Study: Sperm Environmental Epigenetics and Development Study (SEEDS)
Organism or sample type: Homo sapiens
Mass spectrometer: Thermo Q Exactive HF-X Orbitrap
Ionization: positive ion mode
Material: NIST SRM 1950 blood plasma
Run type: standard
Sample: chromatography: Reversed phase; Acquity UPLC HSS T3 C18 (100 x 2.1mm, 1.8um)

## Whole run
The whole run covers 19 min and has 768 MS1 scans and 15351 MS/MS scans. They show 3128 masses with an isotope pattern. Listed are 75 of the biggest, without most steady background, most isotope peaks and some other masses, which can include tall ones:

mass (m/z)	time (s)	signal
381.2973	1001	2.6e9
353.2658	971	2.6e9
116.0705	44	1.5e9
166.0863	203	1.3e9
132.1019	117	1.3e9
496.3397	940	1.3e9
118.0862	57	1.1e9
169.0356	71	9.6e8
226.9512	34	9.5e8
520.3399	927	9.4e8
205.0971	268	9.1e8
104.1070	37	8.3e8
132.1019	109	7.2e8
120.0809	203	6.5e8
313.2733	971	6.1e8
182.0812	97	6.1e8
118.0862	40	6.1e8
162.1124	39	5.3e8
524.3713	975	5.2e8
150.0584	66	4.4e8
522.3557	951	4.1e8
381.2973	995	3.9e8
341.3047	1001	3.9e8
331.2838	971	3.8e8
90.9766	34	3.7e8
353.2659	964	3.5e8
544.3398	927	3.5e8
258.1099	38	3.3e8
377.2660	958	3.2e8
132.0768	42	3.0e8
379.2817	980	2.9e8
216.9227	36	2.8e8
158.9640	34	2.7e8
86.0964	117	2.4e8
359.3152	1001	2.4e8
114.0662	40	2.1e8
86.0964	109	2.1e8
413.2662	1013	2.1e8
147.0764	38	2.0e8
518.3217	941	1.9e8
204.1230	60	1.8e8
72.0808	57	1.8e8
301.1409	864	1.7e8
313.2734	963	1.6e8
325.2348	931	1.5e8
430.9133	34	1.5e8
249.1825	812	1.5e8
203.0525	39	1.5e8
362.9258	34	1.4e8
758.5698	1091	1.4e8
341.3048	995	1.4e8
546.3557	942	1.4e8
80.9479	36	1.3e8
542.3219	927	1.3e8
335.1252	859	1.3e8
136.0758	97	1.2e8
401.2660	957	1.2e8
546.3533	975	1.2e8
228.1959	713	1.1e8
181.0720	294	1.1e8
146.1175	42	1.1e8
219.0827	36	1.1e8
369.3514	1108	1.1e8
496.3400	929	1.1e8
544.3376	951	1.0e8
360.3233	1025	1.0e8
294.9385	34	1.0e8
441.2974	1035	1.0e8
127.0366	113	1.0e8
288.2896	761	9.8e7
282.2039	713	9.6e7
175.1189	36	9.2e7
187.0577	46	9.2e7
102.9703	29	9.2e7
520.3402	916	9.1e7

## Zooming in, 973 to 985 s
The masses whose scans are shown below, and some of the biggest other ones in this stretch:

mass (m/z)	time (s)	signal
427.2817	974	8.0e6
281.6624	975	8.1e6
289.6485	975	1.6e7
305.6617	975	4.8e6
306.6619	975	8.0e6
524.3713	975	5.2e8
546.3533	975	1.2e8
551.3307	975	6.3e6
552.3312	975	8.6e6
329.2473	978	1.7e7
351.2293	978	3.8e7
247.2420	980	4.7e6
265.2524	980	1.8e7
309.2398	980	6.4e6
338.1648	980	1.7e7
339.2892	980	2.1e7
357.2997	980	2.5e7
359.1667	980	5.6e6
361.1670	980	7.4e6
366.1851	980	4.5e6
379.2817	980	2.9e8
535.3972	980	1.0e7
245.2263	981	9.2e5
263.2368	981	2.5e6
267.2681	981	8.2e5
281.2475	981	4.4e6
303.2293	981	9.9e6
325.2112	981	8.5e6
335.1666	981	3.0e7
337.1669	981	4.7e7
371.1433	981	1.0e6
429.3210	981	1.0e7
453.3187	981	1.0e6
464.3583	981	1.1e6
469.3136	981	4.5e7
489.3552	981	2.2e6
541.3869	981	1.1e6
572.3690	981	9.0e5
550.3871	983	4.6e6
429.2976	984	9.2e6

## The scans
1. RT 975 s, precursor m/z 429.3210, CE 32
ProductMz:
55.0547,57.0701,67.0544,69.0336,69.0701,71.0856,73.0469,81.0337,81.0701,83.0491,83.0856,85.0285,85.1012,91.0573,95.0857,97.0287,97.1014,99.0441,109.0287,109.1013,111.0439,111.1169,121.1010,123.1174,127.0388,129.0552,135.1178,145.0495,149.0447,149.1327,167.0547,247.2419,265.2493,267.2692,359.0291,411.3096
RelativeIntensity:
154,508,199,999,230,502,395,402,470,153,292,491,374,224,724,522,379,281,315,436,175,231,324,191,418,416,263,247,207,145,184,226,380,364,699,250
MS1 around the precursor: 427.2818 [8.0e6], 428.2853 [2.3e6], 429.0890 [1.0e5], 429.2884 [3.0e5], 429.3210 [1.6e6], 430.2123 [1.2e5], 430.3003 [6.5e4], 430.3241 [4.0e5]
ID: The ion is C24H45O6+. Estimated probability 0.99.
Structure candidates for C24H44O6 [M+H]+, most likely first:
0.27 Stearolac, CCCCCCCCCCCCCCCCCC(=O)OC(C)C(=O)OC(C)C(=O)O
0.73 something else
Assigned peaks:
m/z 55.0547 C4H7+
m/z 57.0701 C4H9+
m/z 67.0544 C5H7+
m/z 69.0336 C4H5O+
m/z 69.0701 C5H9+
m/z 71.0856 C5H11+
m/z 81.0337 C5H5O+
m/z 81.0701 C6H9+
m/z 83.0491 C5H7O+
m/z 83.0856 C6H11+
m/z 85.0285 C4H5O2+
m/z 85.1012 C6H13+
m/z 95.0857 C7H11+
m/z 97.0287 C5H5O2+
m/z 97.1014 C7H13+
m/z 99.0441 C5H7O2+
m/z 109.0287 C6H5O2+
m/z 109.1013 C8H13+
m/z 111.0439 C6H7O2+
m/z 111.1169 C8H15+
m/z 121.1010 C9H13+
m/z 123.1174 C9H15+
m/z 127.0388 C6H7O3+
m/z 129.0552 C6H9O3+
m/z 135.1178 C10H15+
m/z 145.0495 C6H9O4+
m/z 149.0447 C5H9O5+
m/z 149.1327 C11H17+
m/z 167.0547 C5H11O6+
m/z 247.2419 C18H31+ (C6H14O6 lost)
m/z 267.2692 C18H35O+ (C6H10O5 lost)
m/z 411.3096 C24H43O5+ (H2O lost)

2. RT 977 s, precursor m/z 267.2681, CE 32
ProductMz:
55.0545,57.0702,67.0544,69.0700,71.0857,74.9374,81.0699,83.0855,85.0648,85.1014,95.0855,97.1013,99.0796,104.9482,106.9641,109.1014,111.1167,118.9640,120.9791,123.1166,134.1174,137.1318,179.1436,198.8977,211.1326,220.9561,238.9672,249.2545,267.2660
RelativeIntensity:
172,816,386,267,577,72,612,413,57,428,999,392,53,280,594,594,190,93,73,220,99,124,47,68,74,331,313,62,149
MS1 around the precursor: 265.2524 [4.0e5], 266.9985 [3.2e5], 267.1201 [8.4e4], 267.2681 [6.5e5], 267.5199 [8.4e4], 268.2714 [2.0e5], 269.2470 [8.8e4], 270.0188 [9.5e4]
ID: The ion is C18H35O+. Estimated probability 1.00. Likely class: Fatty Acyls.
Assigned peaks:
m/z 55.0545 C4H7+
m/z 57.0702 C4H9+
m/z 67.0544 C5H7+
m/z 69.0700 C5H9+ (C13H26O lost)
m/z 71.0857 C5H11+ (C13H24O lost)
m/z 81.0699 C6H9+ (C12H26O lost)
m/z 83.0855 C6H11+ (C12H24O lost)
m/z 85.0648 C5H9O+ (C13H26 lost)
m/z 85.1014 C6H13+ (C12H22O lost)
m/z 95.0855 C7H11+ (C11H24O lost)
m/z 97.1013 C7H13+ (C11H22O lost)
m/z 99.0796 C6H11O+ (C12H24 lost)
m/z 109.1014 C8H13+ (C10H22O lost)
m/z 111.1167 C8H15+ (C10H20O lost)
m/z 123.1166 C9H15+ (C9H20O lost)
m/z 137.1318 C10H17+ (C8H18O lost)
m/z 267.2660 C18H35O+ (precursor)

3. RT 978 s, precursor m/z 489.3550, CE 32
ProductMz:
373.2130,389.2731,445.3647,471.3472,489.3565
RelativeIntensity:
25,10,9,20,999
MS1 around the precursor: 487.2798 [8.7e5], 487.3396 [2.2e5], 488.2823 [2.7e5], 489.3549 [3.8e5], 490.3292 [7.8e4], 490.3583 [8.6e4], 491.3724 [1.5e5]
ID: Tentative composition C28H50NaO5+. This scan alone may not settle the call.

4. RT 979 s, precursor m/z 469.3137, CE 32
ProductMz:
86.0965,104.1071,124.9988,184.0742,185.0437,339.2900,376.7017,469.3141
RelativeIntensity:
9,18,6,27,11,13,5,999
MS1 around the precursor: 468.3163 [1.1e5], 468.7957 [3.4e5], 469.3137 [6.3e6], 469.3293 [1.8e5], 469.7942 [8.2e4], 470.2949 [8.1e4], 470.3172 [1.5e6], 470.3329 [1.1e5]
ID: By mass alone: 104.1071 C5H14NO+, 86.0965 C5H12N+. Commonly read as 104.1071 (choline), though other structures fit.

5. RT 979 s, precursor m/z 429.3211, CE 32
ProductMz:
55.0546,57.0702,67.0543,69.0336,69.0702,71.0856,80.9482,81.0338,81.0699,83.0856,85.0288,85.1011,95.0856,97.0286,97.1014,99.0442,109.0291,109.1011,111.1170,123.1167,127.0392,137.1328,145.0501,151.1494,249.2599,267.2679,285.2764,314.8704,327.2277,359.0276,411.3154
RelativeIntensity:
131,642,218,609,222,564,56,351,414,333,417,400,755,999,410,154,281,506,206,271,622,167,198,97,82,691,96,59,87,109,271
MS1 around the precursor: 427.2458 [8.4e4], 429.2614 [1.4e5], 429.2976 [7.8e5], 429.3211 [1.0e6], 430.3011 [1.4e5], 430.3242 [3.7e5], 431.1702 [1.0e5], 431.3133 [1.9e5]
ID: The ion is C24H45O6+. Estimated probability 0.99.
Assigned peaks:
m/z 55.0546 C4H7+
m/z 57.0702 C4H9+
m/z 67.0543 C5H7+
m/z 69.0336 C4H5O+
m/z 69.0702 C5H9+
m/z 71.0856 C5H11+
m/z 81.0338 C5H5O+
m/z 81.0699 C6H9+
m/z 83.0856 C6H11+
m/z 85.0288 C4H5O2+
m/z 85.1011 C6H13+
m/z 95.0856 C7H11+
m/z 97.0286 C5H5O2+
m/z 97.1014 C7H13+
m/z 99.0442 C5H7O2+
m/z 109.0291 C6H5O2+
m/z 109.1011 C8H13+
m/z 111.1170 C8H15+
m/z 123.1167 C9H15+
m/z 127.0392 C6H7O3+
m/z 137.1328 C10H17+
m/z 145.0501 C6H9O4+
m/z 267.2679 C18H35O+ (C6H10O5 lost)

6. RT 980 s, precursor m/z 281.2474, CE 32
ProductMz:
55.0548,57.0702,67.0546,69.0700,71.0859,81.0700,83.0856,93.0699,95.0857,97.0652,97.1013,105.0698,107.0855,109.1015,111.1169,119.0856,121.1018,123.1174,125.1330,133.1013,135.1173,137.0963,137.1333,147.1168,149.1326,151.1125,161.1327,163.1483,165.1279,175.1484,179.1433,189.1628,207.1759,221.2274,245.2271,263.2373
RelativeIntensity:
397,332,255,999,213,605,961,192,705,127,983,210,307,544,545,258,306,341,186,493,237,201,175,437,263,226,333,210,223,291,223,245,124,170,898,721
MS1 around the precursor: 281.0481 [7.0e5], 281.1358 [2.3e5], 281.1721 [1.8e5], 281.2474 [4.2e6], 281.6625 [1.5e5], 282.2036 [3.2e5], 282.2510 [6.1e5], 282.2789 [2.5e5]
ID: The ion is C18H33O2+. Estimated probability 1.00. Likely class: Fatty Acyls.
Assigned peaks:
m/z 55.0548 C4H7+
m/z 57.0702 C4H9+
m/z 67.0546 C5H7+
m/z 69.0700 C5H9+
m/z 71.0859 C5H11+
m/z 81.0700 C6H9+
m/z 83.0856 C6H11+ (C12H22O2 lost)
m/z 93.0699 C7H9+ (C11H24O2 lost)
m/z 95.0857 C7H11+ (C11H22O2 lost)
m/z 97.0652 C6H9O+ (C12H24O lost)
m/z 97.1013 C7H13+ (C11H20O2 lost)
m/z 105.0698 C8H9+
m/z 107.0855 C8H11+ (C10H22O2 lost)
m/z 109.1015 C8H13+ (C10H20O2 lost)
m/z 111.1169 C8H15+ (C10H18O2 lost)
m/z 119.0856 C9H11+
m/z 121.1018 C9H13+ (C9H20O2 lost)
m/z 123.1174 C9H15+ (C9H18O2 lost)
m/z 125.1330 C9H17+ (C9H16O2 lost)
m/z 133.1013 C10H13+
m/z 135.1173 C10H15+ (C8H18O2 lost)
m/z 137.0963 C9H13O+ (C9H20O lost)
m/z 137.1333 C10H17+ (C8H16O2 lost)
m/z 147.1168 C11H15+
m/z 149.1326 C11H17+ (C7H16O2 lost)
m/z 151.1125 C10H15O+ (C8H18O lost)
m/z 163.1483 C12H19+ (C6H14O2 lost)
m/z 165.1279 C11H17O+ (C7H16O lost)
m/z 179.1433 C12H19O+ (C6H14O lost)
m/z 221.2274 C16H29+ (C2H4O2 lost)
m/z 245.2271 C18H29+ (2 H2O lost)
m/z 263.2373 C18H31O+ (H2O lost)

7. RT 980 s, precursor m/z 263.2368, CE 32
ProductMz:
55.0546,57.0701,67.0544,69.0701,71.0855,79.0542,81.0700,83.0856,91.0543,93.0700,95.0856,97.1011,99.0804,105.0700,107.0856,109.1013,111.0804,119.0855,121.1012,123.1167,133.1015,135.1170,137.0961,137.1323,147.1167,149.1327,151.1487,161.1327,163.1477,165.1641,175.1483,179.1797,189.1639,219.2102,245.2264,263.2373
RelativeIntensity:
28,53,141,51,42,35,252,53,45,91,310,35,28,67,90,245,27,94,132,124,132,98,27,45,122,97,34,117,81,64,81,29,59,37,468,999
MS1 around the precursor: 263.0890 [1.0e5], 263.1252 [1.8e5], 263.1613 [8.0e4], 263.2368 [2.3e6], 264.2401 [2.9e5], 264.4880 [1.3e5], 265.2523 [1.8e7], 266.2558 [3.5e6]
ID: The ion is C18H31O+. Estimated probability 1.00. Likely class: Fatty Acyls.
Assigned peaks:
m/z 55.0546 C4H7+
m/z 57.0701 C4H9+
m/z 67.0544 C5H7+ (C13H24O lost)
m/z 69.0701 C5H9+ (C13H22O lost)
m/z 71.0855 C5H11+ (C13H20O lost)
m/z 79.0542 C6H7+ (C12H24O lost)
m/z 81.0700 C6H9+ (C12H22O lost)
m/z 83.0856 C6H11+ (C12H20O lost)
m/z 91.0543 C7H7+ (C11H24O lost)
m/z 93.0700 C7H9+ (C11H22O lost)
m/z 95.0856 C7H11+ (C11H20O lost)
m/z 97.1011 C7H13+ (C11H18O lost)
m/z 99.0804 C6H11O+ (C12H20 lost)
m/z 105.0700 C8H9+ (C10H22O lost)
m/z 107.0856 C8H11+ (C10H20O lost)
m/z 109.1013 C8H13+ (C10H18O lost)
m/z 111.0804 C7H11O+ (C11H20 lost)
m/z 119.0855 C9H11+ (C9H20O lost)
m/z 121.1012 C9H13+ (C9H18O lost)
m/z 123.1167 C9H15+ (C9H16O lost)
m/z 133.1015 C10H13+ (C8H18O lost)
m/z 135.1170 C10H15+ (C8H16O lost)
m/z 137.0961 C9H13O+ (C9H18 lost)
m/z 137.1323 C10H17+ (C8H14O lost)
m/z 147.1167 C11H15+ (C7H16O lost)
m/z 149.1327 C11H17+ (C7H14O lost)
m/z 151.1487 C11H19+ (C7H12O lost)
m/z 161.1327 C12H17+ (C6H14O lost)
m/z 163.1477 C12H19+ (C6H12O lost)
m/z 165.1641 C12H21+ (C6H10O lost)
m/z 175.1483 C13H19+ (C5H12O lost)
m/z 179.1797 C13H23+ (C5H8O lost)
m/z 189.1639 C14H21+ (C4H10O lost)
m/z 219.2102 C16H27+ (C2H4O lost)
m/z 245.2264 C18H29+ (H2O lost)
m/z 263.2373 C18H31O+ (precursor)

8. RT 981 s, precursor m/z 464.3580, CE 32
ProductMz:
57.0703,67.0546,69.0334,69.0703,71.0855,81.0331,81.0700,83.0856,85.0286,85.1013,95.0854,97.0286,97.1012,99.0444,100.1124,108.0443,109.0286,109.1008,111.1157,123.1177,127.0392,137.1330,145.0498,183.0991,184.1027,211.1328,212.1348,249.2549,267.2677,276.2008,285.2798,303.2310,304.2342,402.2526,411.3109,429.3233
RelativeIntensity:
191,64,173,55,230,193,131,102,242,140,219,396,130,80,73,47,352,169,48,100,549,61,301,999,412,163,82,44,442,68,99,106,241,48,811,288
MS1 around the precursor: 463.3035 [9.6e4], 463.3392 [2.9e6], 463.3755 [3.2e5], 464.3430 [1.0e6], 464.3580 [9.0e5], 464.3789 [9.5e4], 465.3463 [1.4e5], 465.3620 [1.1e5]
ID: C24H50NO7+; most likely C24H46O7 as [M+NH4]+. No structure assigned. Estimated probability 0.99. The spectrum may be mixed.
Assigned peaks:
m/z 57.0703 C4H9+
m/z 67.0546 C5H7+
m/z 69.0334 C4H5O+
m/z 69.0703 C5H9+
m/z 71.0855 C5H11+
m/z 81.0331 C5H5O+
m/z 81.0700 C6H9+
m/z 83.0856 C6H11+
m/z 85.0286 C4H5O2+
m/z 85.1013 C6H13+
m/z 95.0854 C7H11+
m/z 97.0286 C5H5O2+
m/z 97.1012 C7H13+
m/z 99.0444 C5H7O2+
m/z 109.0286 C6H5O2+
m/z 109.1008 C8H13+
m/z 123.1177 C9H15+
m/z 127.0392 C6H7O3+
m/z 137.1330 C10H17+
m/z 145.0498 C6H9O4+
m/z 211.1328 C12H19O3+
m/z 267.2677 C18H35O+ (C6H15NO6 lost)
m/z 285.2798 C18H37O2+ (C6H13NO5 lost)
m/z 411.3109 C24H43O5+ (2 H2O + NH3 lost)

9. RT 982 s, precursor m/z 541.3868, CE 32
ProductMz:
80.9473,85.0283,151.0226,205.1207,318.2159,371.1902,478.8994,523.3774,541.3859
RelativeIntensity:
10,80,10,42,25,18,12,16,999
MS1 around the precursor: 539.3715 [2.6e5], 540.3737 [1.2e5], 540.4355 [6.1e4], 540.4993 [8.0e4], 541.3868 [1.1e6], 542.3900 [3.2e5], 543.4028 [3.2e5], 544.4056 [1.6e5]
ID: Losses from the precursor: H2O to 523.3774. By mass alone: 85.0283 C4H5O2+. Formula candidates: C32H54NaO5+, score 0.32.

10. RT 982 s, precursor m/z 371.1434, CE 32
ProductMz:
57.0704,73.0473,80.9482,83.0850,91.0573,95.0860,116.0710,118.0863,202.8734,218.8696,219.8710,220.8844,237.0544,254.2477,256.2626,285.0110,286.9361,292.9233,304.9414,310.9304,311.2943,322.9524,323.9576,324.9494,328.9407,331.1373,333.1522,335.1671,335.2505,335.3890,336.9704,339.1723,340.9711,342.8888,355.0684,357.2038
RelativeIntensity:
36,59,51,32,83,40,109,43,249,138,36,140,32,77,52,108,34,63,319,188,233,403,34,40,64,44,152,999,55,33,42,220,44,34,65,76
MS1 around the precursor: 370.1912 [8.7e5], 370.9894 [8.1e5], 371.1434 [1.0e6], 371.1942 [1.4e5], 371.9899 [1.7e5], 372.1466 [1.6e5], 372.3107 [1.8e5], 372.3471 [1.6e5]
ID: Losses from the precursor: HCl to 335.1671. By mass alone: 116.0710 C5H10NO2+. The spectrum may be mixed.

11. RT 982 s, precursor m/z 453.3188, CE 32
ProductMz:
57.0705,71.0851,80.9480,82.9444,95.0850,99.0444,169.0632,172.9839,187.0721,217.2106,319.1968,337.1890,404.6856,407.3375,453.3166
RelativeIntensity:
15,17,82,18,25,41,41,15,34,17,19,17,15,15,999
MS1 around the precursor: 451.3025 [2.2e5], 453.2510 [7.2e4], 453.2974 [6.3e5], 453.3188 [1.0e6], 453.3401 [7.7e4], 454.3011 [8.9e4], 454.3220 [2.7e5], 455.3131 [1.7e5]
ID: Tentative composition C24H46NaO6+.

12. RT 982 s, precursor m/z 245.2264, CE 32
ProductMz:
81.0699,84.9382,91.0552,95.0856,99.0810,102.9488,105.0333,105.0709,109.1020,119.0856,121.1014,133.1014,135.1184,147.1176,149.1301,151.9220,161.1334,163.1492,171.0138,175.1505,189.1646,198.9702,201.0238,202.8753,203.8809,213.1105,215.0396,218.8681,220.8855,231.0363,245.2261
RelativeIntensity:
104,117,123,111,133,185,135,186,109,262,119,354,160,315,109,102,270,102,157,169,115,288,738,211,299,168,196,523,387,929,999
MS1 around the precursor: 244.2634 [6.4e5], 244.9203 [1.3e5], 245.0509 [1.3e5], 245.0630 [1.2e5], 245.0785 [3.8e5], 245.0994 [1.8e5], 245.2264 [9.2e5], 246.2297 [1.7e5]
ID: The ion is C18H29+. Another ion of the same compound would help confirm this. The spectrum may be mixed.

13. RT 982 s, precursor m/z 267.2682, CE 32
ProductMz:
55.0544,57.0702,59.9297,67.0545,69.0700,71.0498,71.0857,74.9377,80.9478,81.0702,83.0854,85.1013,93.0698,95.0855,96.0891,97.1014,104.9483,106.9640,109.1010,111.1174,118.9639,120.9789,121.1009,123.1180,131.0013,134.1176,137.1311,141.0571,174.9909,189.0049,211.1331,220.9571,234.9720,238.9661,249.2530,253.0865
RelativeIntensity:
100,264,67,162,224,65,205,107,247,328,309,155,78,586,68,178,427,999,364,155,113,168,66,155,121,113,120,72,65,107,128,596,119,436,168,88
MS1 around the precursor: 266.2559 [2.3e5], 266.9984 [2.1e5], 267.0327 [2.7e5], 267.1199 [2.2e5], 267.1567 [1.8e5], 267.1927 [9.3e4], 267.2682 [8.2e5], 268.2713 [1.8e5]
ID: By mass alone: 111.1174 C8H15+, 109.1010 C8H13+, 97.1014 C7H13+, 95.0855 C7H11+, 85.1013 C6H13+, 83.0854 C6H11+, 81.0702 C6H9+, 71.0857 C5H11+, 69.0700 C5H9+, 67.0545 C5H7+, 57.0702 C4H9+, 55.0544 C4H7+. The spectrum may be mixed.

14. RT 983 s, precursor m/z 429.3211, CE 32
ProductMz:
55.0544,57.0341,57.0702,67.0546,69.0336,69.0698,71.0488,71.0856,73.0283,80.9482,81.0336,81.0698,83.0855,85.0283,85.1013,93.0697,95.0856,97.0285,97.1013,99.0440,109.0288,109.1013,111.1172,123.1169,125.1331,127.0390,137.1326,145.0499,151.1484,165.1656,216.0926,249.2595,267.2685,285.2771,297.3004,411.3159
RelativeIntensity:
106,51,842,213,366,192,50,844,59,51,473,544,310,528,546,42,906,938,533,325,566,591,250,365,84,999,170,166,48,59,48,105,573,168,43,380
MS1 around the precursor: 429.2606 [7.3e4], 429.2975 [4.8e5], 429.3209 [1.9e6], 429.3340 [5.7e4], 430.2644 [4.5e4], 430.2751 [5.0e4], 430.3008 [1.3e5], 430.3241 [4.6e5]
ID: Elutes with scan 8, and together they fit one molecule, C24H46O7, as [M+NH4]+ there and [M+H-H2O]+ here. The ion is then C24H45O6+.
Assigned peaks:
m/z 55.0544 C4H7+
m/z 57.0341 C3H5O+
m/z 57.0702 C4H9+
m/z 67.0546 C5H7+
m/z 69.0336 C4H5O+
m/z 69.0698 C5H9+
m/z 71.0488 C4H7O+
m/z 71.0856 C5H11+
m/z 73.0283 C3H5O2+
m/z 81.0336 C5H5O+
m/z 81.0698 C6H9+
m/z 83.0855 C6H11+
m/z 85.0283 C4H5O2+
m/z 85.1013 C6H13+
m/z 93.0697 C7H9+
m/z 95.0856 C7H11+
m/z 97.0285 C5H5O2+
m/z 97.1013 C7H13+
m/z 99.0440 C5H7O2+
m/z 109.0288 C6H5O2+
m/z 109.1013 C8H13+
m/z 111.1172 C8H15+
m/z 123.1169 C9H15+
m/z 125.1331 C9H17+
m/z 127.0390 C6H7O3+
m/z 137.1326 C10H17+
m/z 145.0499 C6H9O4+
m/z 151.1484 C11H19+
m/z 267.2685 C18H35O+ (C6H10O5 lost)

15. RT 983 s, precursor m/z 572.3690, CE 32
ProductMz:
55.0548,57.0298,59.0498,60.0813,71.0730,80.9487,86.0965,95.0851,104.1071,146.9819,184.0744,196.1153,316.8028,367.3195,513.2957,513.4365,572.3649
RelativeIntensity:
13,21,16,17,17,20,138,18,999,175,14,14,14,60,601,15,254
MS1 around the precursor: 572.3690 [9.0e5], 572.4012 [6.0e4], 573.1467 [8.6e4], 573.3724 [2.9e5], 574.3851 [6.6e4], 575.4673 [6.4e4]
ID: C28H56NNaO7P+; most likely C28H56NO7P as [M+Na]+. No structure assigned. Estimated probability 0.99. Likely class: Glycerophospholipids.
Assigned peaks:
m/z 86.0965 C5H12N+
m/z 104.1071 C5H14NO+
m/z 146.9819 C2H5NaO4P+
m/z 367.3195 C21H44NaO3+
m/z 513.2957 C25H47NaO7P+ (C3H9N lost)
m/z 572.3649 C28H56NNaO7P+ (precursor)

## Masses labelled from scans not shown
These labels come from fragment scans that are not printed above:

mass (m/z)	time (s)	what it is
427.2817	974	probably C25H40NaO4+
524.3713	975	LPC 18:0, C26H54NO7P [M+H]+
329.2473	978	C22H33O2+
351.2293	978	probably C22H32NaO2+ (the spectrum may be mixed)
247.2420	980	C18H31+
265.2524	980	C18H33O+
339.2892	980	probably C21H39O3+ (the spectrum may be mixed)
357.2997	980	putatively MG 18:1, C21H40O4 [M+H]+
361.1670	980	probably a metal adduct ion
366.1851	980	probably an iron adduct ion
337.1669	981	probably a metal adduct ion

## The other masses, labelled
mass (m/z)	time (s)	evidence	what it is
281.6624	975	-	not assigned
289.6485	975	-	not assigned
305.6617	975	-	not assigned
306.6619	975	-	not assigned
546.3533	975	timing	probably [M+Na]+ of the molecule that gives 524.3713 (LPC 18:0)
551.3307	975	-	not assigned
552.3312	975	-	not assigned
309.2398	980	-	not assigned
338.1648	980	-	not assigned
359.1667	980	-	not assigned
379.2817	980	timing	probably [M+Na]+ of the molecule that gives 357.2997 (putatively MG 18:1)
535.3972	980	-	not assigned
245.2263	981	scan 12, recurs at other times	probably C18H29+ (the spectrum may be mixed) (perhaps background, or a peak's tail)
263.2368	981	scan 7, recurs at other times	C18H31O+ (perhaps background, or a peak's tail)
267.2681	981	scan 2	C18H35O+
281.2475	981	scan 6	C18H33O2+, which with 303.2293 and 325.2112 fits [M+H]+ of C18H32O2
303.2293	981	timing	probably [M+Na]+ of the molecule that gives 281.2475 (C18H32O2)
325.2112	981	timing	probably [M+2Na-H]+ of the molecule that gives 281.2475 (C18H32O2)
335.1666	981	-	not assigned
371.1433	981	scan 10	not assigned
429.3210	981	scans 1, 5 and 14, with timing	probably [M+H-H2O]+ of the molecule that gives 464.3583 (C24H46O7)
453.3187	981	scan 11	tentatively C24H46NaO6+
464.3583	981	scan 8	probably C24H46O7 [M+NH4]+ (the spectrum may be mixed)
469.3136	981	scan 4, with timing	probably [M+Na]+ of the molecule that gives 464.3583 (C24H46O7)
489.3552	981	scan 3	tentatively C28H50NaO5+
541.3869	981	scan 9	not assigned
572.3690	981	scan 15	probably C28H56NO7P [M+Na]+
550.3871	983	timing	probably [M+H]+ of the molecule that gives 572.3690 (C28H56NO7P)
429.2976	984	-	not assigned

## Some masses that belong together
- At 975 s, 2 masses probably come from one molecule, LPC 18:0 (C26H54NO7P): 524.3713 [M+H]+ and 546.3533 [M+Na]+.
- At 980 s, 2 masses probably come from one molecule, putatively MG 18:1 (C21H40O4): 357.2997 [M+H]+ and 379.2817 [M+Na]+.
- At 981 s, 3 masses probably come from one molecule, C24H46O7: 464.3583 [M+NH4]+, 469.3136 [M+Na]+ and 429.3210 [M+H-H2O]+.
- At 981 s, 2 masses probably come from one molecule, C28H56NO7P: 572.3690 [M+Na]+ and 550.3871 [M+H]+.
- At 981 s, 3 masses probably come from one molecule, C18H32O2: 281.2475 [M+H]+, 303.2293 [M+Na]+ and 325.2112 [M+2Na-H]+.